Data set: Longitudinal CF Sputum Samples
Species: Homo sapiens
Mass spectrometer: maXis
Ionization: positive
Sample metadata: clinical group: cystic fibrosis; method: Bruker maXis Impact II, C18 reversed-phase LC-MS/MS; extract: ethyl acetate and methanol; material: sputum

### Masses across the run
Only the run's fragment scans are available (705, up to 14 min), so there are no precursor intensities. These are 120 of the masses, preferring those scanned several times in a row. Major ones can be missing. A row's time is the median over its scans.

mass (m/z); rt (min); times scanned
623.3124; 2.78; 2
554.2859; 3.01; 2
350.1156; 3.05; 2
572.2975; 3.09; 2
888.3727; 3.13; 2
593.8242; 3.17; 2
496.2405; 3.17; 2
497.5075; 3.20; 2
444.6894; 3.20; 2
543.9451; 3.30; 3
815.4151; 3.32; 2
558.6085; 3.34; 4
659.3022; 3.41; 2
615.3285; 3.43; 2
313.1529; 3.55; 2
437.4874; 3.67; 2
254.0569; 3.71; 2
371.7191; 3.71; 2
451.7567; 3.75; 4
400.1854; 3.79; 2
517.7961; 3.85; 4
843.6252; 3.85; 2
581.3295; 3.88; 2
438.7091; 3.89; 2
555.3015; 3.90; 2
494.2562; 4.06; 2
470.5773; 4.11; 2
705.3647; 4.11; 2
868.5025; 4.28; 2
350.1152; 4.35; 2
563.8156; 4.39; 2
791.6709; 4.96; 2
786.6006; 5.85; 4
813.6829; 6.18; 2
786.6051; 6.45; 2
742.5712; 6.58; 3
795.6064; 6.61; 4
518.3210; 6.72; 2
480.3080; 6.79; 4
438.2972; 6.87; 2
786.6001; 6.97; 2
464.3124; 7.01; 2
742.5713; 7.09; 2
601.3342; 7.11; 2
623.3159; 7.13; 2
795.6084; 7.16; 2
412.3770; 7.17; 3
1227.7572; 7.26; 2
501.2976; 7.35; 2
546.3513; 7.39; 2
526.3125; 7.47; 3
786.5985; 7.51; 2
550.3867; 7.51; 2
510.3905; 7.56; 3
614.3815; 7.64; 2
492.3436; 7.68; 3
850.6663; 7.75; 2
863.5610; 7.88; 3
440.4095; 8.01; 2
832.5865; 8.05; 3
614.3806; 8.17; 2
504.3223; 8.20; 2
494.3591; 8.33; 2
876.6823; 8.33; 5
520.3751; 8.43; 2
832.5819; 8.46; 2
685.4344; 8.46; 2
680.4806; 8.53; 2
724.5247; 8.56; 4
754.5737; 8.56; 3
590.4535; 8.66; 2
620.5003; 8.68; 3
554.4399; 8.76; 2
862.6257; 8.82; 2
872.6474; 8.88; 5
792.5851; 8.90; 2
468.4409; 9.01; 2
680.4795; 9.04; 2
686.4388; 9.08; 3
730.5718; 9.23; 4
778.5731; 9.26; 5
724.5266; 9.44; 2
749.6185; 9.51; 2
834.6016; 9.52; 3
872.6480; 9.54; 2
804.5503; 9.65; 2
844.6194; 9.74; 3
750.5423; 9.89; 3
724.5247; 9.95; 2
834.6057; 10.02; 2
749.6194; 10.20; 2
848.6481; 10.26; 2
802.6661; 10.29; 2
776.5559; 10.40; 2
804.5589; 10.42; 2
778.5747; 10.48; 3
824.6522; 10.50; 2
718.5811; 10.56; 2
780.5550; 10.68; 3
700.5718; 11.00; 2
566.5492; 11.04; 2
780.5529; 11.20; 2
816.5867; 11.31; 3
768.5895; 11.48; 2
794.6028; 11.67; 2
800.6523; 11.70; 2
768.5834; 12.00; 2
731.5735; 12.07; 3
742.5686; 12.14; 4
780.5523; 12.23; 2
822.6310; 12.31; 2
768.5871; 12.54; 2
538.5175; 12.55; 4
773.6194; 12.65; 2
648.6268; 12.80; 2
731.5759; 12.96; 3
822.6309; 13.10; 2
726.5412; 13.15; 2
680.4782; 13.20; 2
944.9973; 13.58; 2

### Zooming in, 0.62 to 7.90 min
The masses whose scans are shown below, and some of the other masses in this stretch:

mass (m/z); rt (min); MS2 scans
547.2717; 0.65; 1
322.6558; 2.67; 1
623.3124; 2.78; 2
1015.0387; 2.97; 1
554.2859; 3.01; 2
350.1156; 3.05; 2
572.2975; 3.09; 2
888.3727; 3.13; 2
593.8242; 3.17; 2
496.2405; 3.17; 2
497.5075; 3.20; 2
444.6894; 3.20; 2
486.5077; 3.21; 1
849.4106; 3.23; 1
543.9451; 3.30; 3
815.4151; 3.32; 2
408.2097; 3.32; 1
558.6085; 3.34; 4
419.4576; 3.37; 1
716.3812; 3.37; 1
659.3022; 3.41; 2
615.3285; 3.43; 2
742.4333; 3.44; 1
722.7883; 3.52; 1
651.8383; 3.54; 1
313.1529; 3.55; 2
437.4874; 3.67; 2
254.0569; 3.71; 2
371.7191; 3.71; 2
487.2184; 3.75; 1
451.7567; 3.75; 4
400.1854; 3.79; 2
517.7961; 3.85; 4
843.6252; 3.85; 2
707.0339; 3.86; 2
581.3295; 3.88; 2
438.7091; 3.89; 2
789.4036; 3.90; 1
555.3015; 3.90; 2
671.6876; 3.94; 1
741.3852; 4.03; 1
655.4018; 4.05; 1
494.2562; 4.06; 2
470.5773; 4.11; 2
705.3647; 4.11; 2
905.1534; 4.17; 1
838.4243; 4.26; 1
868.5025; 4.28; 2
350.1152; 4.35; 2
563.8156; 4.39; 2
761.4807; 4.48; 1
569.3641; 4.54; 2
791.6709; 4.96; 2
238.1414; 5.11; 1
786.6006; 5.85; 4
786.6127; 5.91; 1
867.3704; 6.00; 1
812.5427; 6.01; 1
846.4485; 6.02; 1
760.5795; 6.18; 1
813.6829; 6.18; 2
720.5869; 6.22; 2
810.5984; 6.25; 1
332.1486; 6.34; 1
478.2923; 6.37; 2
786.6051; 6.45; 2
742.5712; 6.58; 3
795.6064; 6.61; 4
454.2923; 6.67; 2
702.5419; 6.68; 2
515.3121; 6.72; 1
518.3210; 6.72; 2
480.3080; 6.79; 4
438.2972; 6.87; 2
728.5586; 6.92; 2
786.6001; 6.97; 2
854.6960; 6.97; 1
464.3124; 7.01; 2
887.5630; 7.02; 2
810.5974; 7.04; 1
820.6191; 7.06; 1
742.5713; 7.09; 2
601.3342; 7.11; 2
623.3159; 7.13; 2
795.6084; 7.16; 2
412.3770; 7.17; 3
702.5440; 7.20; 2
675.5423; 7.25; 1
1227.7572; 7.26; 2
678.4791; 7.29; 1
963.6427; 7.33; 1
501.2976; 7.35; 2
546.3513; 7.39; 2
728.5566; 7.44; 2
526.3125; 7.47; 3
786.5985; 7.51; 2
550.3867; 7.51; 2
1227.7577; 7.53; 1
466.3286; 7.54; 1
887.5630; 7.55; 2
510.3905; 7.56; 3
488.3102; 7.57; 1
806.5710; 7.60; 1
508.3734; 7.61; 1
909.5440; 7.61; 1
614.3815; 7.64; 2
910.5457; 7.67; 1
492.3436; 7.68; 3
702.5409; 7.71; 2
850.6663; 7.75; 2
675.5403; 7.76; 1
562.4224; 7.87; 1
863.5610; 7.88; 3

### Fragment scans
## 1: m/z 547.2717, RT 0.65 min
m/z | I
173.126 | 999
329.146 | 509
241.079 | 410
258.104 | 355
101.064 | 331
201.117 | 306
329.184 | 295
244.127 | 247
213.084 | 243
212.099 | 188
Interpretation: C22H39N6O10+; most likely C22H38N6O10 as [M+H]+. No structure assigned. Confidence 0.90.
Annotated peaks: 258.104 C5H16N5O7+

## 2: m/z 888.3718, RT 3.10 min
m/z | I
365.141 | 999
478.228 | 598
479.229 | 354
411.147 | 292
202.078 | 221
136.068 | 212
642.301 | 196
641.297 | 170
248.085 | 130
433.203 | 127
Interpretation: C39H54N9O15+; most likely C39H53N9O15 as [M+H]+. No structure assigned. This scan alone may not settle the call. Confidence 0.77.
Structure candidates for C39H53N9O15 [M+H]+, most likely first: CC(C)CC(NC(=O)C(Cc1ccc(O)cc1)NC(=O)C(CC(N)=O)NC(=O)C(N)CO)C(=O)NC(Cc1ccc(O)cc1)C(=O)NC(CC(=O)O)C(=O)NC(CC(N)=O)C(=O)O (in silico) 0.10 | other 0.90

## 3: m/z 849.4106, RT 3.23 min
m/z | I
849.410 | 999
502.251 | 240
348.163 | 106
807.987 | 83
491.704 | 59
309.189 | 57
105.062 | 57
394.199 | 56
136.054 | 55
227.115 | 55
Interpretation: No confident formula. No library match.

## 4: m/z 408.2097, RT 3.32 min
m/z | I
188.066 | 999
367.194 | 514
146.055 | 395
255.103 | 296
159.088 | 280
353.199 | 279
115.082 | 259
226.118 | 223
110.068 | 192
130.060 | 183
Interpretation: Ion formula C18H31N3NaO6+; adduct and structure open. This ion alone may not settle the call. Confidence 0.93.
Annotated peaks: 110.068 C3H9N3Na+ | 130.060 C4H8N3O2+ | 146.055 C4H8N3O3+ | 159.088 C8H12N2Na+

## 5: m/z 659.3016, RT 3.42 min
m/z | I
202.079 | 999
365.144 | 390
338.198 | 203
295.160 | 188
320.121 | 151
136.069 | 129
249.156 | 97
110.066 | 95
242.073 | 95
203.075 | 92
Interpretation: C31H43N6O10+; most likely C31H42N6O10 as [M+H]+. No structure assigned. This scan alone may not settle the call. Confidence 0.87.
Annotated peaks: 295.160 C10H23N4O6+

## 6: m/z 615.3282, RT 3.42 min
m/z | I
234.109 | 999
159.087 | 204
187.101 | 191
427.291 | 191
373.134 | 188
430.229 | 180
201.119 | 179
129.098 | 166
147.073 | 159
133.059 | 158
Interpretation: Ion formula probably C27H47N6O10+. This scan alone may not settle the call. Confidence 0.51.
Annotated peaks: 159.087 C5H11N4O2+ | 234.109 C8H16N3O5+ | 430.229 C18H32N5O7+

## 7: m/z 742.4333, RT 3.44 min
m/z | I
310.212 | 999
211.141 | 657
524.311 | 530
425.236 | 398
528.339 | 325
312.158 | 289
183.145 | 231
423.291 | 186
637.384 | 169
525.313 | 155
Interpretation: C34H60N7O11+; most likely C34H59N7O11 as [M+H]+. No structure assigned. This scan alone may not settle the call. Confidence 0.80.
Annotated peaks: 211.141 C6H19N4O4+ | 310.212 C16H28N3O3+

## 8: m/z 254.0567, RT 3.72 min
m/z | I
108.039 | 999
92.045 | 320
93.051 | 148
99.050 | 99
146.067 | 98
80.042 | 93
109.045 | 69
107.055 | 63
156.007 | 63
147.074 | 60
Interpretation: C10H12N3O3S+; most likely C10H11N3O3S as [M+H]+. No structure assigned. Confidence 0.97.

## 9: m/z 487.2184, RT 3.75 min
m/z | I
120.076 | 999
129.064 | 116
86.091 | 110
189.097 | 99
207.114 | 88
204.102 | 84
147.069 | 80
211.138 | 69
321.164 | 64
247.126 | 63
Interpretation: Ion formula probably C22H32N4NaO7+. This ion alone may not settle the call. Confidence 0.53.
Annotated peaks: 120.076 C3H10N3O2+ | 129.064 C3H10N2NaO2+ | 204.102 C12H14NO2+ | 211.138 C6H19N4O4+ | 247.126 C8H20N2NaO5+

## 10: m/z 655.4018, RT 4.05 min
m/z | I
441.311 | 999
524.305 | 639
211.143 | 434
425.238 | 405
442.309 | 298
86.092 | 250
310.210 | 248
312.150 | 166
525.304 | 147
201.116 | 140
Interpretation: Ion formula probably C31H55N6O9+. Confidence 0.60.
Annotated peaks: 211.143 C11H19N2O2+ | 441.311 C27H41N2O3+ | 524.305 C25H42N5O7+

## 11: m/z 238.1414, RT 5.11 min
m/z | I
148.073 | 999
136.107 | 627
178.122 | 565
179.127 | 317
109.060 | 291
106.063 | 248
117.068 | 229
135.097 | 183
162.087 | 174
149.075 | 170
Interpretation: Ion formula probably C13H20NO3+. This scan alone may not settle the call. Some main peaks are unassigned, so the spectrum may be mixed.

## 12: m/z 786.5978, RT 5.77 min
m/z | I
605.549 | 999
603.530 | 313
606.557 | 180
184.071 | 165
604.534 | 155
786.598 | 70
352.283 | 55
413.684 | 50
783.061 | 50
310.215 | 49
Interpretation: Ion formula probably C44H85NO8P+. Confidence 0.62. Class: Glycerophospholipids.
Annotated peaks: 352.283 C21H38NO3+ | 605.549 C39H73O4+ | 786.598 precursor

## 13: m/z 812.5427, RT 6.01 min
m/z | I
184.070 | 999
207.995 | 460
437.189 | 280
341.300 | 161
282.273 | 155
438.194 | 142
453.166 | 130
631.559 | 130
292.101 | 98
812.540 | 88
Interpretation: Ion formula probably C44H79NO10P+.

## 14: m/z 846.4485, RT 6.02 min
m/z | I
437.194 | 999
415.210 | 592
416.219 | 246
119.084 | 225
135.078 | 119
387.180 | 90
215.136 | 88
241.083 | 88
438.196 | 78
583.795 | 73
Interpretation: Tentatively Austinoneol, C=C1C2(C)CC3=C(C)C4(C=CC(=O)OC4(C)C)CCC3(C)C1(C(=O)OC)C(=O)C2O or a related isomer (C24H30O6, [2M+NH4]+). This ion alone may not settle the call. Confidence 0.50.
Annotated peaks: 241.083 C15H13O3+ | 387.180 C22H27O6+ | 415.210 C24H31O6+ | 416.219 C27H30NO3+ | 437.194 C26H29O6+

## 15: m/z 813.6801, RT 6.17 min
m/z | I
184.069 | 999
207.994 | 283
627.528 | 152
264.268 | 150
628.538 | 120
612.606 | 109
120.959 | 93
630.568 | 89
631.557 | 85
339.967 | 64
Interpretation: Ion formula probably C47H94N2O6P+.

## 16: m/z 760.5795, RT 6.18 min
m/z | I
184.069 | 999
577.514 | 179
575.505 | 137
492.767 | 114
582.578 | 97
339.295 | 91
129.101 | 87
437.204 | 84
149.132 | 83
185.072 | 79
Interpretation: Ion formula probably C42H83NO8P+.

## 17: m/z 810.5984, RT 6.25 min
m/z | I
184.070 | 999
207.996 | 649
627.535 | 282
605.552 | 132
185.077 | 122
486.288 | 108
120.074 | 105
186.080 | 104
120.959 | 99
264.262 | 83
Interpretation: Ion formula C46H85NO8P+; adduct and structure open.

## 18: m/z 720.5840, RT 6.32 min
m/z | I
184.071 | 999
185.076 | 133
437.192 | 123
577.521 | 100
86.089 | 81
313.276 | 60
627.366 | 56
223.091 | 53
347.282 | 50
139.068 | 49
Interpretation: C40H83NO7P+; most likely C40H82NO7P as [M+H]+. No structure assigned. Confidence 0.83. Class: Glycerophospholipids. This scan alone may not settle the call.
Annotated peaks: 577.521 C37H69O4+

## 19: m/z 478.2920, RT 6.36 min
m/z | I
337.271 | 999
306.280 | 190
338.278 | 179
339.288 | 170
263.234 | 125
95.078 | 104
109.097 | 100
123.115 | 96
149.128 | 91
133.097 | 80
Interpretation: lysophosphatidylethanolamine; LPE 18:2; C23H44NO7P; [M+H]+.
Annotated peaks: 263.234 C18H31O+ | 306.280 C20H36NO+ | 337.271 C21H37O3+ | 339.288 C21H39O3+

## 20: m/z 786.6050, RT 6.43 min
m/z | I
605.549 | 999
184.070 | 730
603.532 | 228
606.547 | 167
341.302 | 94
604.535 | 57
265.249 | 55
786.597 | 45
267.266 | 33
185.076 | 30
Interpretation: Ion formula C44H85NO8P+; adduct and structure open. Confidence 0.98. Class: Glycerophospholipids.
Annotated peaks: 341.302 C21H41O3+ | 603.532 C39H71O4+ | 605.549 C39H73O4+ | 606.547 C38H72NO4+ | 786.597 precursor

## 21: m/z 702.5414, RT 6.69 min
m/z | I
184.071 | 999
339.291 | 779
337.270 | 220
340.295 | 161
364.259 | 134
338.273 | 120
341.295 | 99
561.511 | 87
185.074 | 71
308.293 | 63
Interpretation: Ion formula C39H77NO7P+; adduct and structure open. Confidence 0.96. Class: Glycerophospholipids.
Annotated peaks: 308.293 C20H38NO+ | 337.270 C21H37O3+

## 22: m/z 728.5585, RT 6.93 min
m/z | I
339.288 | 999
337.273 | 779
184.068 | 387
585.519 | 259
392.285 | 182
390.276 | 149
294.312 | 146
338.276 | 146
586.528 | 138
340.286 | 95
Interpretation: Ion formula C41H79NO7P+; adduct and structure open. Confidence 0.97. Class: Glycerophospholipids.
Annotated peaks: 337.273 C21H37O3+ | 339.288 C21H39O3+ | 340.286 C20H38NO3+ | 586.528 C35H73NO3P+

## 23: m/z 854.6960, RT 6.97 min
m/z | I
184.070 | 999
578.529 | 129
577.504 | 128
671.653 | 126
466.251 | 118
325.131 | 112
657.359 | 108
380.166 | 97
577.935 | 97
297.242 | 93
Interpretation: Ion formula probably C50H97NO7P+. This scan alone may not settle the call.

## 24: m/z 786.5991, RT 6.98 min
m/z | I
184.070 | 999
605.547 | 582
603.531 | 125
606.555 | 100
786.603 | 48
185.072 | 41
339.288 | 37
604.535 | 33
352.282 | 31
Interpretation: Ion formula C44H85NO8P+; adduct and structure open.

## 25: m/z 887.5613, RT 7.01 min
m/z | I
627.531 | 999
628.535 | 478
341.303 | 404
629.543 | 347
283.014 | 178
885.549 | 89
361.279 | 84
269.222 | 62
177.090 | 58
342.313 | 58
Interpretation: C47H84O13P+; most likely C47H83O13P as [M+H]+. No structure assigned. Confidence 0.94. Class: Glycerophospholipids.
Annotated peaks: 177.090 C11H13O2+ | 283.014 C15H8O4P+ | 341.303 C21H41O3+

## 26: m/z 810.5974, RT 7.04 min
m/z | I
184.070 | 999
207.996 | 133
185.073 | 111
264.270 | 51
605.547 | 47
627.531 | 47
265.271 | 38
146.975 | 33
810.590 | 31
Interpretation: Ion formula probably C46H85NO8P+. This scan alone may not settle the call.

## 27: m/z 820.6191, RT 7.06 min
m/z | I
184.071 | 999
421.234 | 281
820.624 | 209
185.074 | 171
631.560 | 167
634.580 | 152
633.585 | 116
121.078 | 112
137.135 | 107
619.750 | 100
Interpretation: Level 3: PC O-40:6 | C48H86NO7P | [M+H]+.
Annotated peaks: 633.585 C41H77O4+ | 820.624 precursor

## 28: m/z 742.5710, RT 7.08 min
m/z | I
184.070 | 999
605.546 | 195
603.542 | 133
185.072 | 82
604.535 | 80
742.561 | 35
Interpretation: Ion formula C42H81NO7P+; adduct and structure open.

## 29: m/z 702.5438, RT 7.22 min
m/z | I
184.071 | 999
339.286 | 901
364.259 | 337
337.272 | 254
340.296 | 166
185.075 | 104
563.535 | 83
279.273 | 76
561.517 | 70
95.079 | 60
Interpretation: Ion formula C39H77NO7P+; adduct and structure open. Confidence 1.00. Class: Glycerophospholipids.
Annotated peaks: 337.272 C21H37O3+ | 339.286 C21H39O3+ | 364.259 C18H39NO4P+

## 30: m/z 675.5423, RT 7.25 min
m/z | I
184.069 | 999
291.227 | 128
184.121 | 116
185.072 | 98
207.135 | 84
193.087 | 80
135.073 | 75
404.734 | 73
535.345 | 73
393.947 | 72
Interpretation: Ion formula probably C37H76N2O6P+.

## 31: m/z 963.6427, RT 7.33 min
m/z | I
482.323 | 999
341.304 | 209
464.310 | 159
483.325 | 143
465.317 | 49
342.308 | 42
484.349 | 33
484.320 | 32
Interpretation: Ion formula C46H97N2O14P2+; adduct and structure open. Confidence 0.95. Class: Glycerophospholipids.

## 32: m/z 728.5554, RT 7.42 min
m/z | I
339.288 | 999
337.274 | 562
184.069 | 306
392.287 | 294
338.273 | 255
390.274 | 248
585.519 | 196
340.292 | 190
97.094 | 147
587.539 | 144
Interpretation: Ion formula C41H79NO7P+; adduct and structure open. Confidence 0.94. Class: Glycerophospholipids.
Annotated peaks: 337.274 C21H37O3+ | 339.288 C21H39O3+ | 390.274 C20H41NO4P+ | 587.539 C39H71O3+

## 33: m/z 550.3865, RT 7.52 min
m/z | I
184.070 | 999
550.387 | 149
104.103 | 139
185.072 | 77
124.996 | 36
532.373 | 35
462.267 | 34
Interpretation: Ion formula C28H57NO7P+; adduct and structure open. This scan alone may not settle the call.

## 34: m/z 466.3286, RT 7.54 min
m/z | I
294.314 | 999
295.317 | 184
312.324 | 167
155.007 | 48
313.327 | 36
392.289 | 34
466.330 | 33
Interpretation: C23H49NO6P+; most likely C23H48NO6P as [M+H]+. No structure assigned. Confidence 0.98. Class: Glycerophospholipids.
Annotated peaks: 294.314 C20H40N+ | 312.324 C20H42NO+ | 466.330 precursor
Structure candidates for C23H48NO6P [M+H]+, most likely first: CCCCCCCCC=CCCCCCCCCNCCOP(=O)(O)OCC(O)CO (in silico) 0.09 | other 0.91

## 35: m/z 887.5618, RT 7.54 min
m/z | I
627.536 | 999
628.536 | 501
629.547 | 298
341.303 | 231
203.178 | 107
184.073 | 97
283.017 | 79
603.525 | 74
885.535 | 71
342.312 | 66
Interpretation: C47H84O13P+; most likely C47H83O13P as [M+H]+. No structure assigned. Confidence 0.94. Class: Glycerophospholipids.
Annotated peaks: 203.178 C15H23+ | 283.017 C15H8O4P+ | 341.303 C21H41O3+ | 627.536 C41H71O4+ | 629.547 C41H73O4+

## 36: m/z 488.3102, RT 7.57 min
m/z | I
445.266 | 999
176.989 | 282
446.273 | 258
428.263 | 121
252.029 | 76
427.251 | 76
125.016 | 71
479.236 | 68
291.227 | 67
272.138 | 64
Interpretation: Comes out with scan 34, and together they fit one molecule, C23H48NO6P, as [M+H]+ there and [M+Na]+ here. A weak lead: LPE O-18:1, C23H48NO6P, [M+Na]+. Confidence 0.58.
Annotated peaks: 272.138 C11H24NNaO3P+ | 291.227 C17H32NaO2+ | 445.266 C21H43NaO6P+ loss of C2H5N

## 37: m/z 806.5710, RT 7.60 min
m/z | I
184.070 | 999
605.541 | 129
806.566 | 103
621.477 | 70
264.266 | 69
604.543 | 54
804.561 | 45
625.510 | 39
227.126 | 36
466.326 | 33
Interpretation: Ion formula probably C46H81NO8P+.

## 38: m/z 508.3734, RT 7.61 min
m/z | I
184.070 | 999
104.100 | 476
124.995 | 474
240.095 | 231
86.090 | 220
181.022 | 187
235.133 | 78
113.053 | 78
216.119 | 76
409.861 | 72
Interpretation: Ion formula probably C26H55NO6P+. Some main peaks are unassigned, so the spectrum may be mixed.

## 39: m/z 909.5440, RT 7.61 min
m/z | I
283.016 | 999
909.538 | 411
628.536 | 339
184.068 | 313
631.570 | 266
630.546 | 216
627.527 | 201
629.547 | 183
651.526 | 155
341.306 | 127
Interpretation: C47H83NaO13P+; most likely C47H83O13P as [M+Na]+. No structure assigned. Confidence 0.75.
Annotated peaks: 341.306 C21H41O3+ | 909.538 precursor

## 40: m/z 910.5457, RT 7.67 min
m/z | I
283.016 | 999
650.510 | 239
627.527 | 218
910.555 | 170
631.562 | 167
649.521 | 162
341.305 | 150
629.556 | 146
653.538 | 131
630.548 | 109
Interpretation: A weak lead: PI 38:4, C47H83O13P, [M+Na]+. The selected precursor is its M+1 isotope peak. Confidence 0.64.

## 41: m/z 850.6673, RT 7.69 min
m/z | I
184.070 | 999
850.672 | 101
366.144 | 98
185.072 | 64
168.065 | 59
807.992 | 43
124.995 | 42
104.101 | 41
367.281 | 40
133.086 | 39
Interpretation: Ion formula probably C50H93NO7P+.

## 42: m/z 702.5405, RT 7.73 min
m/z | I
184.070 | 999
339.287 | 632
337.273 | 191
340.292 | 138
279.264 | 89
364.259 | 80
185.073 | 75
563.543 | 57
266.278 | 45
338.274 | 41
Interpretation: Ion formula C39H77NO7P+; adduct and structure open. This scan alone may not settle the call.

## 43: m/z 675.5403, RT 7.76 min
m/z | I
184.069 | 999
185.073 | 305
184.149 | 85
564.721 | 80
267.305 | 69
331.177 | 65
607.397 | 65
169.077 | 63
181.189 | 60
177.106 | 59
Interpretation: Ion formula C37H76N2O6P+; adduct and structure open.

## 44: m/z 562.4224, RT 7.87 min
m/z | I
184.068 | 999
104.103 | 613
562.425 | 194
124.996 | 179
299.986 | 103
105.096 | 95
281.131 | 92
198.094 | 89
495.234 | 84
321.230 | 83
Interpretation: Ion formula probably C30H61NO6P+. Some main peaks are unassigned, so the spectrum may be mixed.

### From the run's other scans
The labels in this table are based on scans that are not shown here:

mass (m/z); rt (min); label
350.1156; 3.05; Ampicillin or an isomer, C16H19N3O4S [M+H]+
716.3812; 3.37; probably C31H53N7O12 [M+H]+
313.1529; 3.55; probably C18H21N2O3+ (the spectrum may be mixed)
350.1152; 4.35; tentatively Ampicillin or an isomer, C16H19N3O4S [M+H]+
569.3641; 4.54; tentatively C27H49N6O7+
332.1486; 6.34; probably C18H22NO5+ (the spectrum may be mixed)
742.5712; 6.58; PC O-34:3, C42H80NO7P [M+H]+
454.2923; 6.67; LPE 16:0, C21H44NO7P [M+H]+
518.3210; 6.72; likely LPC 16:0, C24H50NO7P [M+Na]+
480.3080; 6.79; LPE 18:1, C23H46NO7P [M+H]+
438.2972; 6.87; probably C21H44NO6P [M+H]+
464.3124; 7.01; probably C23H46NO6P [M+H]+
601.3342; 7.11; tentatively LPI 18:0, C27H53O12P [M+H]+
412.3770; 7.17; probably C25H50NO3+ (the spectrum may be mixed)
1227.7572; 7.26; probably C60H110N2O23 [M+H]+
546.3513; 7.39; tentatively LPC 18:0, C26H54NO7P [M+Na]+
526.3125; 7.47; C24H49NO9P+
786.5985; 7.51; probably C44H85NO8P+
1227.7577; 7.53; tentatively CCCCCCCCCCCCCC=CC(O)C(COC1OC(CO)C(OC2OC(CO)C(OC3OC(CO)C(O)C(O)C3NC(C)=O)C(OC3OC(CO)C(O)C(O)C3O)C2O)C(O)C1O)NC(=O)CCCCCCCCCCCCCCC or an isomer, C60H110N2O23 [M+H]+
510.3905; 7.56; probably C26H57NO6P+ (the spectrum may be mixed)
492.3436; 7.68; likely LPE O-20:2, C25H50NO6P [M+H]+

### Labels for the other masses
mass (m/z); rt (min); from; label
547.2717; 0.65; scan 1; probably C22H38N6O10 [M+H]+
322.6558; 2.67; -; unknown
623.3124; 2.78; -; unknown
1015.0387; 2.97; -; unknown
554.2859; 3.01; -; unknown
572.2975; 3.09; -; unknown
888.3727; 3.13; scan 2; probably C39H53N9O15 [M+H]+
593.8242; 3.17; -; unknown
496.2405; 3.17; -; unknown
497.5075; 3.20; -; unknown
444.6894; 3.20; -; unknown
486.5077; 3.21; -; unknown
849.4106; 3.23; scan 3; unknown
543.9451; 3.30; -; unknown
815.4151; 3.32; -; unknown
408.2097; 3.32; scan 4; probably C18H31N3NaO6+
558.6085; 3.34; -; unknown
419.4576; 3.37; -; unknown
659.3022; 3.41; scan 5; probably C31H42N6O10 [M+H]+
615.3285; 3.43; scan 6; tentatively C27H47N6O10+
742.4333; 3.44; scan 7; probably C34H59N7O11 [M+H]+
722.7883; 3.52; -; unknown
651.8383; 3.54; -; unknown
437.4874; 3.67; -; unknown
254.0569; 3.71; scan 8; probably C10H11N3O3S [M+H]+
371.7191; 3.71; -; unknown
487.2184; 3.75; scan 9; tentatively C22H32N4NaO7+
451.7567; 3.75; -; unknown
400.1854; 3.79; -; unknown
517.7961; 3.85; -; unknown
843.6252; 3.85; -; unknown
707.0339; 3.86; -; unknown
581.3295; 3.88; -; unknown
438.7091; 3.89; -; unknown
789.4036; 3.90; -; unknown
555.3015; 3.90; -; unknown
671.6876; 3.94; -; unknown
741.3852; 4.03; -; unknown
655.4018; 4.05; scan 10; tentatively C31H55N6O9+
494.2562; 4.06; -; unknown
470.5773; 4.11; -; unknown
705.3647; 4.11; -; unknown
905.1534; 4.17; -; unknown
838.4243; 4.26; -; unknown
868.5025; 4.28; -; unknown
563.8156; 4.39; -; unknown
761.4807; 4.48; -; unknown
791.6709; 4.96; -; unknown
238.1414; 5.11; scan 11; tentatively C13H20NO3+ (the spectrum may be mixed)
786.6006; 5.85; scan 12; tentatively C44H85NO8P+
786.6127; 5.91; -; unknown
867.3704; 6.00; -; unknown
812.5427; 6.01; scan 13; tentatively C44H79NO10P+
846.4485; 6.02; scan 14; tentatively Austinoneol or an isomer, C24H30O6 [2M+NH4]+
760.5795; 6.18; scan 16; tentatively C42H83NO8P+
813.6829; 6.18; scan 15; tentatively C47H94N2O6P+
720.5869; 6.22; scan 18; probably C40H82NO7P [M+H]+
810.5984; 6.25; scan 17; probably C46H85NO8P+
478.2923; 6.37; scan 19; LPE 18:2, C23H44NO7P [M+H]+
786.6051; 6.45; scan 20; C44H85NO8P+
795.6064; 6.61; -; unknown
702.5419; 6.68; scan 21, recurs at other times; C39H77NO7P+ (perhaps background, or a peak's tail)
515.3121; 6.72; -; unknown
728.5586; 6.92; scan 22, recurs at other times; C41H79NO7P+ (perhaps background, or a peak's tail)
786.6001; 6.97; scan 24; probably C44H85NO8P+
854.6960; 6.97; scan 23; tentatively C50H97NO7P+
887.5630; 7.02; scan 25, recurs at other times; probably C47H83O13P [M+H]+ (perhaps background, or a peak's tail)
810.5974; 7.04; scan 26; tentatively C46H85NO8P+
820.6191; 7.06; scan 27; PC O-40:6, C48H86NO7P [M+H]+
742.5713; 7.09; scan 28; probably C42H81NO7P+
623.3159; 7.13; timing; probably [M+Na]+ of the molecule that gives 601.3342 (tentatively LPI 18:0)
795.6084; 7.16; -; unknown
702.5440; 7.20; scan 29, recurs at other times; C39H77NO7P+ (perhaps background, or a peak's tail)
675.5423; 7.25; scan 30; tentatively C37H76N2O6P+
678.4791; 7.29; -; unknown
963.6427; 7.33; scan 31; C46H97N2O14P2+
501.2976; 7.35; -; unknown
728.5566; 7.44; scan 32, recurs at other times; C41H79NO7P+ (perhaps background, or a peak's tail)
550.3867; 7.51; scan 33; probably C28H57NO7P+
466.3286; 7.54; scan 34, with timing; probably [M+H]+ of the molecule that gives 488.3102 (tentatively LPE O-18:1)
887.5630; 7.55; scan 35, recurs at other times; probably C47H83O13P [M+H]+ (perhaps background, or a peak's tail)
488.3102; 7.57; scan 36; tentatively LPE O-18:1, C23H48NO6P [M+Na]+
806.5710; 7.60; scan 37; tentatively C46H81NO8P+
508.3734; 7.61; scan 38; tentatively C26H55NO6P+ (the spectrum may be mixed)
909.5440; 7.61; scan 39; probably C47H83O13P [M+Na]+
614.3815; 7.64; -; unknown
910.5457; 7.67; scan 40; perhaps an isotope peak of C47H83NaO13P+
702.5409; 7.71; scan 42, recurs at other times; probably C39H77NO7P+ (perhaps background, or a peak's tail)
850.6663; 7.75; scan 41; tentatively C50H93NO7P+
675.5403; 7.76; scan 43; probably C37H76N2O6P+
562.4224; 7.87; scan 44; tentatively C30H61NO6P+ (the spectrum may be mixed)
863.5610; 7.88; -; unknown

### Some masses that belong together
- At 7.11 min, 2 masses probably come from one molecule, tentatively LPI 18:0 (C27H53O12P): 601.3342 [M+H]+ and 623.3159 [M+Na]+.
- At 7.57 min, 2 masses probably come from one molecule, tentatively LPE O-18:1 (C23H48NO6P): 488.3102 [M+Na]+ and 466.3286 [M+H]+.